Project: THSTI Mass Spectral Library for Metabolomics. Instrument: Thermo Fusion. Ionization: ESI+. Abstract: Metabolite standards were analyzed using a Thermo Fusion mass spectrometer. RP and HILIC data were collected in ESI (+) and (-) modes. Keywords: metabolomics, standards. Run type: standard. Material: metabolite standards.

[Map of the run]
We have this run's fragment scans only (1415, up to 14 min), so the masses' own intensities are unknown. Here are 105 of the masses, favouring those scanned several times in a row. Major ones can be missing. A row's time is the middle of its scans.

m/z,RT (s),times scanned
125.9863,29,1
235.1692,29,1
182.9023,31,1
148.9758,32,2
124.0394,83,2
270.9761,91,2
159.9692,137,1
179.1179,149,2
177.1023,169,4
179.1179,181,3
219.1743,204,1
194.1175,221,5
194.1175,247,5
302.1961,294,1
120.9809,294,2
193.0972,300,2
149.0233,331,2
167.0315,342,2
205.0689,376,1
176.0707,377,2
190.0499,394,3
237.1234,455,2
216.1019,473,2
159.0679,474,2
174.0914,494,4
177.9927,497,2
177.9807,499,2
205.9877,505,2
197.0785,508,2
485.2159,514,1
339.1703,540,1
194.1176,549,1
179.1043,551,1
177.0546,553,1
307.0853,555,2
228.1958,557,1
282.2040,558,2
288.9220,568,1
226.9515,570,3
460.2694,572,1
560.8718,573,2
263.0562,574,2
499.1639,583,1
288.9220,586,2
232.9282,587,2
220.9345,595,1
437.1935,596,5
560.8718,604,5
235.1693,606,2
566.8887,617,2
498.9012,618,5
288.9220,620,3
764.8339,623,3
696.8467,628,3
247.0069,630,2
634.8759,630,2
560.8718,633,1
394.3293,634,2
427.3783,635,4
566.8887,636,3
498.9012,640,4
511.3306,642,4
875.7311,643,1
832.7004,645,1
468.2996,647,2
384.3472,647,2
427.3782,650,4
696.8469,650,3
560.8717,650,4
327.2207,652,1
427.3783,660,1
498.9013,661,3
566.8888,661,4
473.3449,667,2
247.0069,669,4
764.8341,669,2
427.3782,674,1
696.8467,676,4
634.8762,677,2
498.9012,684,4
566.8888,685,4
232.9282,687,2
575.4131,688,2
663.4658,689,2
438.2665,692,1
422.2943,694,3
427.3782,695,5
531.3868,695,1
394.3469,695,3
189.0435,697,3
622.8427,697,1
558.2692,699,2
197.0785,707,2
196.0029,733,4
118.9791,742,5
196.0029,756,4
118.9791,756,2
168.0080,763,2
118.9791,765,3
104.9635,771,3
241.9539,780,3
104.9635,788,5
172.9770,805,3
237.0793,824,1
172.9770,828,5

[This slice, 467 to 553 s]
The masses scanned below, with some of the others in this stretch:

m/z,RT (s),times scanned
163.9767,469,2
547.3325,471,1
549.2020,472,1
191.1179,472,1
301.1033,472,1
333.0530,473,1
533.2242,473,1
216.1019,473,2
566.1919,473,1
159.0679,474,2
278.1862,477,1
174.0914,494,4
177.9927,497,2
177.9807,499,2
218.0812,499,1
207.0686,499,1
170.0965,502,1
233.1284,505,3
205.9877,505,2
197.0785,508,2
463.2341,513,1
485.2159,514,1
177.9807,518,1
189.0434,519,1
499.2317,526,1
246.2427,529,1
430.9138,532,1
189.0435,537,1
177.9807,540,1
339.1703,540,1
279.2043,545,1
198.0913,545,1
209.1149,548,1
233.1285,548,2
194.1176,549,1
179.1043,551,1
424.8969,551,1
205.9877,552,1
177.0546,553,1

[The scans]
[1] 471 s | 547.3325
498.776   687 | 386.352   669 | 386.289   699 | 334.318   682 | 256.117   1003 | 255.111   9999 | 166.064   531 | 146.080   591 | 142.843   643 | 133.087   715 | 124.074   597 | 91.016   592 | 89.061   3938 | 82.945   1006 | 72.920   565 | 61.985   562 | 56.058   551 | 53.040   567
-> Ion formula C24H51O13+; adduct and structure open. A better scan would help confirm this. Some main peaks are unassigned, so the spectrum may be mixed.

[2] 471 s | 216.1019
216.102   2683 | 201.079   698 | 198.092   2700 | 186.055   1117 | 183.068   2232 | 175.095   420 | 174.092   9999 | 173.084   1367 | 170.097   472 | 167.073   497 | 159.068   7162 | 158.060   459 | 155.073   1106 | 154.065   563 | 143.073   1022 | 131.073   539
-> Likely formula C13H13NO2 ([M+H]+, ion C13H14NO2+).

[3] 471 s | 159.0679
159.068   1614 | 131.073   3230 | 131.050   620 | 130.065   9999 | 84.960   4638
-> Losses from the precursor: CO to 131.073. No confident formula. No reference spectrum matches.

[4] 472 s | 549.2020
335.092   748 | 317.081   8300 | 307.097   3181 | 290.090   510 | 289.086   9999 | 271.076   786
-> Tentative formulas, best first: C33H29N2O6+, score 0.57; C29H35NaO7P+, score 0.12. If right, neutral C33H28N2O6, [M+H]+. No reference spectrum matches.

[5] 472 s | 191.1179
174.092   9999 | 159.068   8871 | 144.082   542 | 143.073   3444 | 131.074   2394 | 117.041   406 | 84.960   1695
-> C11H14N2O, seen as [M+H]+. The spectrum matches 5-methoxytryptamine, C(N)Cc1c[nH]c2ccc(OC)cc12 (MSI level 2).

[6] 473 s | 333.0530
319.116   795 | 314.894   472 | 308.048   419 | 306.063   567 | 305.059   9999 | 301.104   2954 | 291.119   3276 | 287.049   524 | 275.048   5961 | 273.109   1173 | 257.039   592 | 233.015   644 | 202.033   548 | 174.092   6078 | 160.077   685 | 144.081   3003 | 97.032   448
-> Losses from the precursor: CO to 305.059. Tentative formulas, best first: C15H13N2O5S+, score 0.18. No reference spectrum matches.

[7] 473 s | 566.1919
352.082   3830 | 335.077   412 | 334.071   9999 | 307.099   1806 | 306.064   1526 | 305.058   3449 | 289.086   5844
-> Tentative formulas, best first: C28H34NNaO8P+, score 0.25. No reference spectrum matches.

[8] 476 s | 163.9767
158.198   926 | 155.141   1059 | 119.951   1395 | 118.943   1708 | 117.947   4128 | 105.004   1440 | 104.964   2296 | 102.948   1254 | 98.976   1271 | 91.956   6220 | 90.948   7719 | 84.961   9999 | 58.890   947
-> Reads as inorganic or metal-containing ion.

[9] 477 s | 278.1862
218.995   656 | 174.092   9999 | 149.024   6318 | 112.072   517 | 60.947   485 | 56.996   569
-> Best ion formula, uncertain: C15H24N3O2+.

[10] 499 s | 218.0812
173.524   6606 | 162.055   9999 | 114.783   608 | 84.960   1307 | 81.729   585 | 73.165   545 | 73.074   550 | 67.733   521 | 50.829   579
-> Likely formula C12H11NO3 ([M+H]+, ion C12H12NO3+).

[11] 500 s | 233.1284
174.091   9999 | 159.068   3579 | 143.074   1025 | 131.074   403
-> [M+H]+ of C13H16N2O2; probably Melatonin, COc1ccc2[nH]cc(CCNC(C)=O)c2c1 or a near isomer.
Possible structures for C13H16N2O2 [M+H]+ (probability):
- 48% Melatonin, COc1ccc2[nH]cc(CCNC(C)=O)c2c1
- 52% other

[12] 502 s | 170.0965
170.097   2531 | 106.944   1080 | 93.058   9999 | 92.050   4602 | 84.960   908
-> Ion formula C12H12N+; adduct and structure open. Class: Benzene and substituted derivatives.

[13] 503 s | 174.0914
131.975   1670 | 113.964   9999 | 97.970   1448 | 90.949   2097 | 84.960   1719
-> Ion formula C11H12NO+; adduct and structure open. May be an in-source fragment. Some main peaks are unassigned, so the spectrum may be mixed.

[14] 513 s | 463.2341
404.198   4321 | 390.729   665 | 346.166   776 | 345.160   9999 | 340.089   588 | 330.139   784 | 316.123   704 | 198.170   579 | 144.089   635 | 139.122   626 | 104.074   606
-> Best ion formula, uncertain: C26H31N4O4+.
Possible structures for C26H30N4O4 [M+H]+ (probability):
- 15% COc1ccc2[nH]c(-c3[nH]c4ccc(OC)cc4c3CCNC(C)=O)c(CCNC(C)=O)c2c1
- 85% other

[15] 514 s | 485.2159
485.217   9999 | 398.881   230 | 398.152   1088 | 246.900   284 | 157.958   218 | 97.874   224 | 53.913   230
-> Best ion formula, uncertain: C26H30N4NaO4+. Another ion of the same compound would help confirm this.

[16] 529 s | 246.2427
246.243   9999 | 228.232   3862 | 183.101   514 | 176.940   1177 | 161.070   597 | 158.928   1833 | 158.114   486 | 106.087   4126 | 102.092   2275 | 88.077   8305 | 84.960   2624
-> Ion formula C14H32NO2+; adduct and structure open.

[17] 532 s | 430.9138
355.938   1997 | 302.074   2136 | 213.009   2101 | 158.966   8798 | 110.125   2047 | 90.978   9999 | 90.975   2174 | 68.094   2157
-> Reads as salt cluster ion.

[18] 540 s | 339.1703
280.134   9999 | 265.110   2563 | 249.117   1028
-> Likely formula C20H22N2O3 ([M+H]+, ion C20H23N2O3+).
Possible structures for C20H22N2O3 [M+H]+ (probability):
- 38% COc1ccc(-c2[nH]c3ccc(OC)cc3c2CCNC(C)=O)cc1
- 62% other

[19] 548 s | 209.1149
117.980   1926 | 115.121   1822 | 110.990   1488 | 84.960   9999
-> Best ion formula, uncertain: C10H18NaO3+. Some main peaks are unassigned, so the spectrum may be mixed.

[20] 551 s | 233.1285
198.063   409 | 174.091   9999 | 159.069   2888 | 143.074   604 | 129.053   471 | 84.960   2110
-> Best ion formula, uncertain: C13H17N2O2+. The call may need more than this one scan.
Possible structures for C13H16N2O2 [M+H]+ (probability):
- 52% Melatonin, COc1ccc2[nH]cc(CCNC(C)=O)c2c1
- 48% other

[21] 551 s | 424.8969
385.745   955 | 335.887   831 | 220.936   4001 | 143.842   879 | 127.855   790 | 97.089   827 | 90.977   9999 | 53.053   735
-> Reads as inorganic or metal-containing ion.

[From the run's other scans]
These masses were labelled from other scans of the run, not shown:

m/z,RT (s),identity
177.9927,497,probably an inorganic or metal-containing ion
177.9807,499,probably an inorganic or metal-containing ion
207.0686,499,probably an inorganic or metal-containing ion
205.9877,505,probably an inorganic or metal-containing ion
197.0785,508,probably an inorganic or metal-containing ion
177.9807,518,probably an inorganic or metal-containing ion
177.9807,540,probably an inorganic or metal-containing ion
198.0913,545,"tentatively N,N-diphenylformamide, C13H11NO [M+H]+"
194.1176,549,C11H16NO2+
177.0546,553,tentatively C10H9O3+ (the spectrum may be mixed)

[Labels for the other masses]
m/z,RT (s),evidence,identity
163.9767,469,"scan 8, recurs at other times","probably an inorganic or metal-containing ion (perhaps background, or a peak's tail)"
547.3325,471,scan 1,probably C24H51O13+ (the spectrum may be mixed)
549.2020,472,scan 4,unknown
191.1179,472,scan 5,"putatively 5-methoxytryptamine, C11H14N2O [M+H]+"
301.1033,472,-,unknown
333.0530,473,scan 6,unknown
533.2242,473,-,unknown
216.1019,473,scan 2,probably C13H13NO2 [M+H]+
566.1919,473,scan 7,unknown
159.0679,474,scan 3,unknown
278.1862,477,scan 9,tentatively C15H24N3O2+
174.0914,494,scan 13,probably C11H12NO+ (the spectrum may be mixed)
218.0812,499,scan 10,probably C12H11NO3 [M+H]+
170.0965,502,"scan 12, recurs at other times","C12H12N+ (perhaps background, or a peak's tail)"
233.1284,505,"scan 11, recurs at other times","likely Melatonin or an isomer, C13H16N2O2 [M+H]+ (perhaps background, or a peak's tail)"
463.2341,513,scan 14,tentatively C26H31N4O4+
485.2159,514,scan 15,tentatively C26H30N4NaO4+
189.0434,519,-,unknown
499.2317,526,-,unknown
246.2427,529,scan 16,C14H32NO2+
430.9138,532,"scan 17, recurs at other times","probably a salt cluster ion (perhaps background, or a peak's tail)"
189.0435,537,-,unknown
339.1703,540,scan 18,probably C20H22N2O3 [M+H]+
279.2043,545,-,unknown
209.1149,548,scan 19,tentatively C10H18NaO3+ (the spectrum may be mixed)
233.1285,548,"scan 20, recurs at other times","tentatively C13H17N2O2+ (perhaps background, or a peak's tail)"
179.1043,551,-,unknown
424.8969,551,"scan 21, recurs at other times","probably an inorganic or metal-containing ion (perhaps background, or a peak's tail)"
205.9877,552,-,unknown